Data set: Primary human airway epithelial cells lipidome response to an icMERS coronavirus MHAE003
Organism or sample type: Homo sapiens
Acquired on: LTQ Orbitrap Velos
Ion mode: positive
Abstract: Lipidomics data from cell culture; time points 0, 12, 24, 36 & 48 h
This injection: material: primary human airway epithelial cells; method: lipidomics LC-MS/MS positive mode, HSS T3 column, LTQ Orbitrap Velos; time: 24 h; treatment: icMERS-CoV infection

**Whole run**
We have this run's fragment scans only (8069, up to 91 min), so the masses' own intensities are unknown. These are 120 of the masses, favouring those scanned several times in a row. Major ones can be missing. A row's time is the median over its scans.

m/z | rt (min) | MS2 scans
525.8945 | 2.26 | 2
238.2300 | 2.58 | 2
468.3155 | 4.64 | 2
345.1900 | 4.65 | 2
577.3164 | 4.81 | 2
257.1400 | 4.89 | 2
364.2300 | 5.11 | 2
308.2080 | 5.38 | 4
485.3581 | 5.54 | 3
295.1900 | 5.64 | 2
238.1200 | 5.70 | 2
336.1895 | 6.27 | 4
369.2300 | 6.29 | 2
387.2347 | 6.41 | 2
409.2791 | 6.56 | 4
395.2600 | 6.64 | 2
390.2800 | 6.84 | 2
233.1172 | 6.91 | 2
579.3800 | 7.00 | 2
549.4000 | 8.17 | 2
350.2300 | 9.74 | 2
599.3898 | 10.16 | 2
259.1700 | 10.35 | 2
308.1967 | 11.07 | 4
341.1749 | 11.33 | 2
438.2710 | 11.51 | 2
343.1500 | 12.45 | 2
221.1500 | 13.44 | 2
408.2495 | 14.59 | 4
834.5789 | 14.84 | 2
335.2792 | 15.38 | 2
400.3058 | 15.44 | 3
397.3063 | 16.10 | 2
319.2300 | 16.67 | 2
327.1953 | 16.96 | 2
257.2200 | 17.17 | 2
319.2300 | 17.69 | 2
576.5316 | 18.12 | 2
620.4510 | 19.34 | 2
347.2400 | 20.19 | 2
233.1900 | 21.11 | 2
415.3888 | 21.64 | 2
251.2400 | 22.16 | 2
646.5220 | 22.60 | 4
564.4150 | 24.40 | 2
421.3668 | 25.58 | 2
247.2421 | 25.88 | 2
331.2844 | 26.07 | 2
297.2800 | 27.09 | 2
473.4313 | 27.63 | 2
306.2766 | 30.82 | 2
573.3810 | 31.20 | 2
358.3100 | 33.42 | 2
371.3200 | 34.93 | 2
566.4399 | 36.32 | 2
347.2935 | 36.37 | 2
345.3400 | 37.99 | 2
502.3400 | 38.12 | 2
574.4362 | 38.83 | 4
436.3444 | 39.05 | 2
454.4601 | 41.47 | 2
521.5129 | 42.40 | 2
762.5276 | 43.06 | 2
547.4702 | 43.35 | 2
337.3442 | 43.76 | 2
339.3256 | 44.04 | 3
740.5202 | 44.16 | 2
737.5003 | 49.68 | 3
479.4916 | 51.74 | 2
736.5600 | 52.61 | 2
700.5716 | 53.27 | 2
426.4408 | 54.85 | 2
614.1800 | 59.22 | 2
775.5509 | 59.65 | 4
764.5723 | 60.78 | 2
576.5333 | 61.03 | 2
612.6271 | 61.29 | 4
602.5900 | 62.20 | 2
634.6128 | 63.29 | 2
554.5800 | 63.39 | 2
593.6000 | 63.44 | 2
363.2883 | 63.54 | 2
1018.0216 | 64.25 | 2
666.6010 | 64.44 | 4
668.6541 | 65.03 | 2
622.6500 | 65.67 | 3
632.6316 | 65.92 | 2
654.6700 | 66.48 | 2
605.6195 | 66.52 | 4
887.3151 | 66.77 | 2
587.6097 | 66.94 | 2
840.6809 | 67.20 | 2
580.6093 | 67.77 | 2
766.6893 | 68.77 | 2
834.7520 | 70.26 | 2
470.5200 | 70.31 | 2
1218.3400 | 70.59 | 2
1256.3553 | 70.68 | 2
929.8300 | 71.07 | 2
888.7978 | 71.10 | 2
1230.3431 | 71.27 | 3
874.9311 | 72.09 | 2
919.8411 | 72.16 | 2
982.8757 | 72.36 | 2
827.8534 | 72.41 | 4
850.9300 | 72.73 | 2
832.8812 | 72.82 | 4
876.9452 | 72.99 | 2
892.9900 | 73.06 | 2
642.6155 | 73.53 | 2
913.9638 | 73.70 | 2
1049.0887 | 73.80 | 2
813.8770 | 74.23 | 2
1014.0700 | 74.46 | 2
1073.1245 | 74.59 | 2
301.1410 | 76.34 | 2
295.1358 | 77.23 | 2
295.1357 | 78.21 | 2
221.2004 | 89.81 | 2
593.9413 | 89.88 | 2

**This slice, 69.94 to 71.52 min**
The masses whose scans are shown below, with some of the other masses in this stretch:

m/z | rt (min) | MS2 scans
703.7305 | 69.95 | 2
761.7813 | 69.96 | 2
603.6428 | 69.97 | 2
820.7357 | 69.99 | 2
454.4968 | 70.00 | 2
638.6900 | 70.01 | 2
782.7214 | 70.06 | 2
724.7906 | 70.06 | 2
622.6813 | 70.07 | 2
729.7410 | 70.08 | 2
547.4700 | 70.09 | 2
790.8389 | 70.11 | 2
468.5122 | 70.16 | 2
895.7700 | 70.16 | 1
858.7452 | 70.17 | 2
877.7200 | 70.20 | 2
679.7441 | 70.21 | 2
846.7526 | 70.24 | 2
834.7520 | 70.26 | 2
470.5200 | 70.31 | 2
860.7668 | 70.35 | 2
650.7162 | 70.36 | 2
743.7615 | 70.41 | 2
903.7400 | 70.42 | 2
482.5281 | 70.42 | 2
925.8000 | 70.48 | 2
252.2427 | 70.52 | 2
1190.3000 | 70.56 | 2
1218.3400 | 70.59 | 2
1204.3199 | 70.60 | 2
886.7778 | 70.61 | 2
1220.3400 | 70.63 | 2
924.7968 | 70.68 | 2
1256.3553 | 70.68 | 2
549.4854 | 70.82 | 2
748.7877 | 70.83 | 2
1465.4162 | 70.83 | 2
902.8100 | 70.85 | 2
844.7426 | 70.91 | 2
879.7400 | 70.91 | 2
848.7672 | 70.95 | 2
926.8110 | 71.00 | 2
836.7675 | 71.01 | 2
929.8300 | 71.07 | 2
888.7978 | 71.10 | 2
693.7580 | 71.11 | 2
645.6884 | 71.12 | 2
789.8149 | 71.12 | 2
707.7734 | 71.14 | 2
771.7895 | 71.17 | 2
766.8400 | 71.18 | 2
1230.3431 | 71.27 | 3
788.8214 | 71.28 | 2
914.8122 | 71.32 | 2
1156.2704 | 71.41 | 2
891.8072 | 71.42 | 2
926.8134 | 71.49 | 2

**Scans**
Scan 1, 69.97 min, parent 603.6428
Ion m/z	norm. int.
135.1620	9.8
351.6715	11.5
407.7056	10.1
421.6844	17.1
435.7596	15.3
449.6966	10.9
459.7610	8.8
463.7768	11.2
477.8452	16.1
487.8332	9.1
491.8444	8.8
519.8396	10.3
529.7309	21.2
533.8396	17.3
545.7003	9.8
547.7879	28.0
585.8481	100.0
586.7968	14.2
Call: Tentative composition C42H83O+. This scan alone may not settle the call.

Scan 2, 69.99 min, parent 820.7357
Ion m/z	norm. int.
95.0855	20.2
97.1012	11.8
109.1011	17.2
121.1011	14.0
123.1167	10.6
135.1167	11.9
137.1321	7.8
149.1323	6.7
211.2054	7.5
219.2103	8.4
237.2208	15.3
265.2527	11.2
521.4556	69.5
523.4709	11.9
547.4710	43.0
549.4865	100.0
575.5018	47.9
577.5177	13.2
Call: triacylglycerol; TG 48:2; C51H94O6; [M+NH4]+. Sum composition; the individual chains are not resolved.
Assigned peaks:
  95.0855: C7H11+
  97.1012: C7H13+
  109.1011: C8H13+
  121.1011: C9H13+
  123.1167: C9H15+
  135.1167: C10H15+
  137.1321: C10H17+
  149.1323: C11H17+
  211.2054: C14H27O+
  219.2103: C16H27+
  237.2208: C16H29O+
  265.2527: C18H33O+
  521.4556: C33H61O4+
  523.4709: C33H63O4+
  547.4710: C35H63O4+
  549.4865: C35H65O4+
  575.5018: C37H67O4+
  577.5177: C37H69O4+

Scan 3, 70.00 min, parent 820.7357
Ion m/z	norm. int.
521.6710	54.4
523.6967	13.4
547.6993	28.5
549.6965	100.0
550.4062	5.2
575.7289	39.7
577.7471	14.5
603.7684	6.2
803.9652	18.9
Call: Composition C51H98NO6+; not identified further. This scan alone may not settle the call.

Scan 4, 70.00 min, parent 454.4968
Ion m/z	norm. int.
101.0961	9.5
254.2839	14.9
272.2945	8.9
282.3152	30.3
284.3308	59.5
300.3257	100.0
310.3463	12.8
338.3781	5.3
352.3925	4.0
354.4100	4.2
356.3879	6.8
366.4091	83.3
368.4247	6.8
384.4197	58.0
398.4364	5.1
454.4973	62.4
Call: Composition C30H64NO+; not identified further. (p = 0.96).
Assigned peaks:
  101.0961: C6H13O+
  254.2839: C17H36N+
  272.2945: C17H38NO+
  282.3152: C19H40N+
  284.3308: C19H42N+
  300.3257: C19H42NO+
  310.3463: C21H44N+
  338.3781: C23H48N+
  352.3925: C24H50N+
  354.4100: C24H52N+
  356.3879: C23H50NO+
  366.4091: C25H52N+
  368.4247: C25H54N+
  384.4197: C25H54NO+
  398.4364: C26H56NO+
  454.4973: C30H64NO+ precursor

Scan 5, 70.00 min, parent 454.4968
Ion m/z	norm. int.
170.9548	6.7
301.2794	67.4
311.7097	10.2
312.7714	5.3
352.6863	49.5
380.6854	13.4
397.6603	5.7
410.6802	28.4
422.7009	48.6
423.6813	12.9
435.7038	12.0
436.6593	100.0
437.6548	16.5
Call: Composition C30H64NO+; not identified further. This scan alone may not settle the call.

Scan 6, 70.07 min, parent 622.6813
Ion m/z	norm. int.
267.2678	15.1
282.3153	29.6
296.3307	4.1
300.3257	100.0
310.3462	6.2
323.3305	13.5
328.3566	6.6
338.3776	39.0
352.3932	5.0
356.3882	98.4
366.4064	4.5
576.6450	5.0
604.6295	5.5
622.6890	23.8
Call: Likely inorganic or metal-containing ion. This scan alone may not settle the call. (p = 0.78)

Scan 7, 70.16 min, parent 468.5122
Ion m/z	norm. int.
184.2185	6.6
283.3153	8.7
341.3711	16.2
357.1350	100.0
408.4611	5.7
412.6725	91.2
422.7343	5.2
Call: Composition C31H66NO+; not identified further. This scan alone may not settle the call. Some main peaks are unassigned, so the spectrum may be mixed.

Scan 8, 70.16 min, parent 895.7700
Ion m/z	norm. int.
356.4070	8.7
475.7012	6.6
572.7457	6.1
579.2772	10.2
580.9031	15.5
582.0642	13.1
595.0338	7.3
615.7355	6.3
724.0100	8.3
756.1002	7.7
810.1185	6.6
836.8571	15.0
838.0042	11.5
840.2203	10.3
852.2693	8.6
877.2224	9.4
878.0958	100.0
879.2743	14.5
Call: Tentative composition C56H104NaO6+. Another ion of the same compound would help confirm this.

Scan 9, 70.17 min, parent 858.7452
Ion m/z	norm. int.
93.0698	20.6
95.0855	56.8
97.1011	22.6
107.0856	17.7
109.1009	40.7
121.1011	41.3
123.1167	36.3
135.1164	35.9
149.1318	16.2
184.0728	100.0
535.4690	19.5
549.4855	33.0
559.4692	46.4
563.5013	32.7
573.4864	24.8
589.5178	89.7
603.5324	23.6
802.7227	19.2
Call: By mass alone: 149.1318 C11H17+, 135.1164 C10H15+, 123.1167 C9H15+, 121.1011 C9H13+, 109.1009 C8H13+, 107.0856 C8H11+, 97.1011 C7H13+, 95.0855 C7H11+, 93.0698 C7H9+. No formula scored well. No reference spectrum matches.

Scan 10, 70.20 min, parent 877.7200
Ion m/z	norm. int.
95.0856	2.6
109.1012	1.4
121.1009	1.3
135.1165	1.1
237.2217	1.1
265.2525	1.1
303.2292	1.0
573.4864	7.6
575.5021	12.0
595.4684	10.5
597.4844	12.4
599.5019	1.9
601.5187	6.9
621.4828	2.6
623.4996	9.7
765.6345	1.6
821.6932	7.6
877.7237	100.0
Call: Likely formula C55H98O6 ([M+Na]+, ion C55H98NaO6+). (p = 0.96).
Assigned peaks:
  95.0856: C7H11+
  109.1012: C8H13+
  121.1009: C9H13+
  135.1165: C10H15+
  237.2217: C16H29O+
  265.2525: C18H33O+
  303.2292: C18H32NaO2+
  621.4828: C39H66NaO4+
  821.6932: C52H94NaO5+
  877.7237: C55H98NaO6+ precursor

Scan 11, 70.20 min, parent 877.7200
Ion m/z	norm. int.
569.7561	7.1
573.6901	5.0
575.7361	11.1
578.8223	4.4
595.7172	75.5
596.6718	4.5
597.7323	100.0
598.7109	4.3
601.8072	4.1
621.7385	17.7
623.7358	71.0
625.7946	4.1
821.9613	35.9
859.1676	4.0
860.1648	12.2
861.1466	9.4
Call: Composition C55H98NaO6+; not identified further. This scan alone may not settle the call.

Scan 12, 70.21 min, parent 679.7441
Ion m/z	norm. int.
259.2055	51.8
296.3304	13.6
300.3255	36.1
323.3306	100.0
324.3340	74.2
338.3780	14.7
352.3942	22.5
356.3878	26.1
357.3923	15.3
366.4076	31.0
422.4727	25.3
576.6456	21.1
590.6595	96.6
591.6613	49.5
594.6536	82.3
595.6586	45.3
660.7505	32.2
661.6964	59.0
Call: No formula scored well. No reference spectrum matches.

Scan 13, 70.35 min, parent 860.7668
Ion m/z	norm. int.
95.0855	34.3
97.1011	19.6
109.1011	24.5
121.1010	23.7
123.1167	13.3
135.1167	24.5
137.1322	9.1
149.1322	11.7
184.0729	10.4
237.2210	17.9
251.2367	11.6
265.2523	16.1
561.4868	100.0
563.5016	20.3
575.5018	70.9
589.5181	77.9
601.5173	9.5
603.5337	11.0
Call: [M+NH4]+ of TG 51:3, C54H98O6 (rule-based lipid annotation).
Assigned peaks:
  95.0855: C7H11+
  97.1011: C7H13+
  109.1011: C8H13+
  121.1010: C9H13+
  123.1167: C9H15+
  135.1167: C10H15+
  137.1322: C10H17+
  149.1322: C11H17+
  237.2210: C16H29O+
  251.2367: C17H31O+
  265.2523: C18H33O+
  561.4868: C36H65O4+
  563.5016: C36H67O4+
  575.5018: C37H67O4+
  589.5181: C38H69O4+
  601.5173: C39H69O4+
  603.5337: C39H71O4+

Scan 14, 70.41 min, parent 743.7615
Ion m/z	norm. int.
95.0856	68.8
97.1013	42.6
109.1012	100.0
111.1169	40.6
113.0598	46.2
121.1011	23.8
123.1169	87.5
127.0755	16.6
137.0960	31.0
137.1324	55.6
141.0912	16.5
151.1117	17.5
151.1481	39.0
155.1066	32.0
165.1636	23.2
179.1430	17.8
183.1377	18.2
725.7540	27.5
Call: C51H99O2+ fits the precursor's mass; [M+H]+ of C51H98O2. Structure not assigned.
Assigned peaks:
  95.0856: C7H11+
  97.1013: C7H13+
  109.1012: C8H13+
  111.1169: C8H15+
  113.0598: C6H9O2+
  121.1011: C9H13+
  123.1169: C9H15+
  127.0755: C7H11O2+
  137.0960: C9H13O+
  137.1324: C10H17+
  141.0912: C8H13O2+
  151.1117: C10H15O+
  151.1481: C11H19+
  155.1066: C9H15O2+
  165.1636: C12H21+
  179.1430: C12H19O+
  183.1377: C11H19O2+
  725.7540: C51H97O+

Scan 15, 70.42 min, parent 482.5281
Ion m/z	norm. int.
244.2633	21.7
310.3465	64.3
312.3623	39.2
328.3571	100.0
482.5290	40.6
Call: Composition C32H68NO+; not identified further. (p = 0.98).
Assigned peaks:
  244.2633: C15H34NO+
  310.3465: C21H44N+
  312.3623: C21H46N+
  328.3571: C21H46NO+
  482.5290: C32H68NO+ precursor

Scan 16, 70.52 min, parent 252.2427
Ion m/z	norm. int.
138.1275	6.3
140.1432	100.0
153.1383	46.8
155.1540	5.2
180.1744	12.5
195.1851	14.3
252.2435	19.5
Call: Likely formula C15H29N3 ([M+H]+, ion C15H30N3+). (p = 0.98).
Assigned peaks:
  138.1275: C9H16N+
  140.1432: C9H18N+
  153.1383: C9H17N2+
  155.1540: C9H19N2+
  180.1744: C12H22N+
  195.1851: C12H23N2+
  252.2435: C15H30N3+ precursor

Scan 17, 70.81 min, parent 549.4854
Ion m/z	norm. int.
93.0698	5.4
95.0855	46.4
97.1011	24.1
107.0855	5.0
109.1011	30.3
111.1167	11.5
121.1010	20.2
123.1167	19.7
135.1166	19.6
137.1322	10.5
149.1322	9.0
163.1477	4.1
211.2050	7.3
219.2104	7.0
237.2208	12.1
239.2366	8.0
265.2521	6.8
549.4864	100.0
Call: Likely formula C35H66O5 ([M+H-H2O]+, ion C35H65O4+). (p = 0.92).
Assigned peaks:
  93.0698: C7H9+
  95.0855: C7H11+
  97.1011: C7H13+
  107.0855: C8H11+
  109.1011: C8H13+
  111.1167: C8H15+
  121.1010: C9H13+
  123.1167: C9H15+
  135.1166: C10H15+
  137.1322: C10H17+
  149.1322: C11H17+
  163.1477: C12H19+
  211.2050: C14H27O+
  219.2104: C16H27+
  237.2208: C16H29O+
  239.2366: C16H31O+
  265.2521: C18H33O+
  549.4864: C35H65O4+ precursor

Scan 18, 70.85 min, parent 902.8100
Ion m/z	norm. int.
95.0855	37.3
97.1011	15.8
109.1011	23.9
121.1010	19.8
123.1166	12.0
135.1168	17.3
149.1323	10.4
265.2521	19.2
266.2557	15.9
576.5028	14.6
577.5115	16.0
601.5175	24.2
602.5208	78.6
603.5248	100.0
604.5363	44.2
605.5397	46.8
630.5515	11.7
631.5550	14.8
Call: Composition C57H108NO6+; not identified further. (p = 0.90).
Assigned peaks:
  95.0855: C7H11+
  97.1011: C7H13+
  109.1011: C8H13+
  121.1010: C9H13+
  123.1166: C9H15+
  135.1168: C10H15+
  149.1323: C11H17+
  265.2521: C18H33O+
  601.5175: C39H69O4+
  603.5248: C38H69NO4+•
  605.5397: C38H71NO4+•
  631.5550: C40H73NO4+•

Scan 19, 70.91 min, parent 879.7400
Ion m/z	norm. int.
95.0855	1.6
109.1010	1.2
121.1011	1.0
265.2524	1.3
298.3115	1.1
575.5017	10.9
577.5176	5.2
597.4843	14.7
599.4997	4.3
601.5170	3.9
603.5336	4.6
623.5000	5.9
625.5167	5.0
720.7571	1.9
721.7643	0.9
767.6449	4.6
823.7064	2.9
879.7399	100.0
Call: Likely formula C55H100O6 ([M+Na]+, ion C55H100NaO6+). (p = 0.96). Class: Glycerolipids.
Assigned peaks:
  95.0855: C7H11+
  109.1010: C8H13+
  121.1011: C9H13+
  265.2524: C18H33O+
  623.5000: C39H68NaO4+
  879.7399: C55H100NaO6+ precursor

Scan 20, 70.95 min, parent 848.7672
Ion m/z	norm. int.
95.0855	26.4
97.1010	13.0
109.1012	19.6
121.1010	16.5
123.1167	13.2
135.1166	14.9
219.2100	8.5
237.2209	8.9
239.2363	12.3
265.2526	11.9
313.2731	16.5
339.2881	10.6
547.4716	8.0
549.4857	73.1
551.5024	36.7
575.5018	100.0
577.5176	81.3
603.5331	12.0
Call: Level 3: TG 50:2 | C53H98O6 | [M+NH4]+.
Assigned peaks:
  95.0855: C7H11+
  97.1010: C7H13+
  109.1012: C8H13+
  121.1010: C9H13+
  123.1167: C9H15+
  135.1166: C10H15+
  219.2100: C16H27+
  237.2209: C16H29O+
  239.2363: C16H31O+
  265.2526: C18H33O+
  313.2731: C19H37O3+
  339.2881: C21H39O3+
  547.4716: C35H63O4+
  549.4857: C35H65O4+
  551.5024: C35H67O4+
  575.5018: C37H67O4+
  577.5176: C37H69O4+
  603.5331: C39H71O4+

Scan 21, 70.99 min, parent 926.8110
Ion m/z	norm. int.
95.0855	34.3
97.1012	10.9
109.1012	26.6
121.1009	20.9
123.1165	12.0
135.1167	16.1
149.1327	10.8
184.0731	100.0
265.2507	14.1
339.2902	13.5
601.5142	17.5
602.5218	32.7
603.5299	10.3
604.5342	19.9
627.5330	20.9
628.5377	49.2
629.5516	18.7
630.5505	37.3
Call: [M+NH4]+ of TG 56:5, C59H104O6 (rule-based lipid annotation).
Assigned peaks:
  95.0855: C7H11+
  97.1012: C7H13+
  109.1012: C8H13+
  121.1009: C9H13+
  123.1165: C9H15+
  135.1167: C10H15+
  149.1327: C11H17+
  265.2507: C18H33O+
  339.2902: C21H39O3+
  627.5330: C41H71O4+
  628.5377: C41H72O4+•
  629.5516: C41H73O4+

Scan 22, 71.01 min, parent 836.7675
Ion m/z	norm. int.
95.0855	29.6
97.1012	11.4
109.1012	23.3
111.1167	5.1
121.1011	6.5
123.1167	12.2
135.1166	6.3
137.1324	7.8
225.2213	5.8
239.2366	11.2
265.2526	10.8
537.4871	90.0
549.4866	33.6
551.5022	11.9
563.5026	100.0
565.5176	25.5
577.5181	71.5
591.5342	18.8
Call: triacylglycerol; TG 49:1; C52H98O6; [M+NH4]+.
Assigned peaks:
  95.0855: C7H11+
  97.1012: C7H13+
  109.1012: C8H13+
  111.1167: C8H15+
  121.1011: C9H13+
  123.1167: C9H15+
  135.1166: C10H15+
  137.1324: C10H17+
  225.2213: C15H29O+
  239.2366: C16H31O+
  265.2526: C18H33O+
  537.4871: C34H65O4+
  549.4866: C35H65O4+
  551.5022: C35H67O4+
  563.5026: C36H67O4+
  565.5176: C36H69O4+
  577.5181: C37H69O4+
  591.5342: C38H71O4+

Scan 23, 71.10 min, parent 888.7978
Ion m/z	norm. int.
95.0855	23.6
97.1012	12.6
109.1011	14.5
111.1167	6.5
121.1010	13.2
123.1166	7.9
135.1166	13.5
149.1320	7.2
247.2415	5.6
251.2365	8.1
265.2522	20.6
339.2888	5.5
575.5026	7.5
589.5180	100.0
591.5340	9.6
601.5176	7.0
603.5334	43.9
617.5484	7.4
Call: triacylglycerol; TG 53:3; C56H102O6; [M+NH4]+.
Assigned peaks:
  95.0855: C7H11+
  97.1012: C7H13+
  109.1011: C8H13+
  111.1167: C8H15+
  121.1010: C9H13+
  123.1166: C9H15+
  135.1166: C10H15+
  149.1320: C11H17+
  247.2415: C18H31+
  251.2365: C17H31O+
  265.2522: C18H33O+
  339.2888: C21H39O3+
  575.5026: C37H67O4+
  589.5180: C38H69O4+
  591.5340: C38H71O4+
  601.5176: C39H69O4+
  603.5334: C39H71O4+
  617.5484: C40H73O4+

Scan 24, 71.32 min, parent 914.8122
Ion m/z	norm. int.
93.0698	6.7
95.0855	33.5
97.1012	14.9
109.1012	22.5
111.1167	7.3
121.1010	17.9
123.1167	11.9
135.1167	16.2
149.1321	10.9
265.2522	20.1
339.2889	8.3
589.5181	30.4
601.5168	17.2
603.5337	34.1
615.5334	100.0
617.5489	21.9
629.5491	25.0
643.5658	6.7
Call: Level 3: TG 55:4 | C58H104O6 | [M+NH4]+.
Assigned peaks:
  93.0698: C7H9+
  95.0855: C7H11+
  97.1012: C7H13+
  109.1012: C8H13+
  111.1167: C8H15+
  121.1010: C9H13+
  123.1167: C9H15+
  135.1167: C10H15+
  149.1321: C11H17+
  265.2522: C18H33O+
  339.2889: C21H39O3+
  589.5181: C38H69O4+
  601.5168: C39H69O4+
  603.5337: C39H71O4+
  615.5334: C40H71O4+
  617.5489: C40H73O4+
  629.5491: C41H73O4+
  643.5658: C42H75O4+

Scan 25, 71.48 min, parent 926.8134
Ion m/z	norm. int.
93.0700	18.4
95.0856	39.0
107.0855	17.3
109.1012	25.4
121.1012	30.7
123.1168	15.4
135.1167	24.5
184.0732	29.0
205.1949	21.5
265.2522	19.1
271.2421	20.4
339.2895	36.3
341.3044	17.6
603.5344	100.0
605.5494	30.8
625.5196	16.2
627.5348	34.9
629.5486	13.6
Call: [M+NH4]+ of TG 56:5, C59H104O6 (rule-based lipid annotation).
Assigned peaks:
  93.0700: C7H9+
  95.0856: C7H11+
  107.0855: C8H11+
  109.1012: C8H13+
  121.1012: C9H13+
  123.1168: C9H15+
  135.1167: C10H15+
  205.1949: C15H25+
  265.2522: C18H33O+
  271.2421: C20H31+
  339.2895: C21H39O3+
  341.3044: C21H41O3+
  603.5344: C39H71O4+
  605.5494: C39H73O4+
  625.5196: C41H69O4+
  627.5348: C41H71O4+
  629.5486: C41H73O4+

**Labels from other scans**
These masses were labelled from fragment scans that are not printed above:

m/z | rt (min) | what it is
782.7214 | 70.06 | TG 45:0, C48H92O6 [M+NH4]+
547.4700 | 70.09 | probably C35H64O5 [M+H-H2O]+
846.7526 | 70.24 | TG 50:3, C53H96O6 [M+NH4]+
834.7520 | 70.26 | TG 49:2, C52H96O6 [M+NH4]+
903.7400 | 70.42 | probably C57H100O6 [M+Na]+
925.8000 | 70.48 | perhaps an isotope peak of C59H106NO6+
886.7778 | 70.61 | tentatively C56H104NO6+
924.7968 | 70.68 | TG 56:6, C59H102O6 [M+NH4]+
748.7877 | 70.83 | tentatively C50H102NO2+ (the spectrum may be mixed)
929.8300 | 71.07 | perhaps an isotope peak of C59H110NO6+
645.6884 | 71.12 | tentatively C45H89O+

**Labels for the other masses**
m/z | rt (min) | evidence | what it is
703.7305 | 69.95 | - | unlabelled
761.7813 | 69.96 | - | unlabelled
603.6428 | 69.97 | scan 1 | tentatively C42H83O+
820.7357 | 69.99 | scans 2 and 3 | TG 48:2, C51H94O6 [M+NH4]+
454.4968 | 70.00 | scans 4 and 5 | C30H64NO+
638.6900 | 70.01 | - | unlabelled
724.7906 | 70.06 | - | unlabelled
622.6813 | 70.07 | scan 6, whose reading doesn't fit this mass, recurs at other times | unlabelled (perhaps background, or a peak's tail)
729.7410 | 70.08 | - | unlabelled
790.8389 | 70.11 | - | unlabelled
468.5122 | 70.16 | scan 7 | probably C31H66NO+ (the spectrum may be mixed)
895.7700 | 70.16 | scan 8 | tentatively C56H104NaO6+
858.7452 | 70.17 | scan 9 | unlabelled
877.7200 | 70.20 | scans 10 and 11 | probably C55H98O6 [M+Na]+
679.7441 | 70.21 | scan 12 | unlabelled
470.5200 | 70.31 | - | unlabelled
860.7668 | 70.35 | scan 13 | TG 51:3, C54H98O6 [M+NH4]+
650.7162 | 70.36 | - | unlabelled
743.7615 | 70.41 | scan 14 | probably C51H98O2 [M+H]+
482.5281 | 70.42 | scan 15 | C32H68NO+
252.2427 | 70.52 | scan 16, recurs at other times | probably C15H29N3 [M+H]+ (perhaps background, or a peak's tail)
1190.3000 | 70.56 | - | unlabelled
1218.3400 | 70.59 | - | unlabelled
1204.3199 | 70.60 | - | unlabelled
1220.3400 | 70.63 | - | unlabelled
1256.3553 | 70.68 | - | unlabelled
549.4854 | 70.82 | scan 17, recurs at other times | probably C35H66O5 [M+H-H2O]+ (perhaps background, or a peak's tail)
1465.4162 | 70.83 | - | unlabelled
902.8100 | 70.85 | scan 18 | C57H108NO6+
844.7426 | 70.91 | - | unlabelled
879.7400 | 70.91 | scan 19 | probably C55H100O6 [M+Na]+
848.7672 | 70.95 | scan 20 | TG 50:2, C53H98O6 [M+NH4]+
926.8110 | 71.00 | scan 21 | TG 56:5, C59H104O6 [M+NH4]+
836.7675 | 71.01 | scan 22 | TG 49:1, C52H98O6 [M+NH4]+
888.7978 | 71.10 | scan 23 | TG 53:3, C56H102O6 [M+NH4]+
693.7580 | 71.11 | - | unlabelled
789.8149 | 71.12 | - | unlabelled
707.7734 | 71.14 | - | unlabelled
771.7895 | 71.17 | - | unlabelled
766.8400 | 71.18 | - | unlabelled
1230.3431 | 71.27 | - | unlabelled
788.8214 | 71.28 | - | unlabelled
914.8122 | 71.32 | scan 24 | TG 55:4, C58H104O6 [M+NH4]+
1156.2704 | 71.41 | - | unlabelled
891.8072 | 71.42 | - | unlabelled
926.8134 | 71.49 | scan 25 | TG 56:5, C59H104O6 [M+NH4]+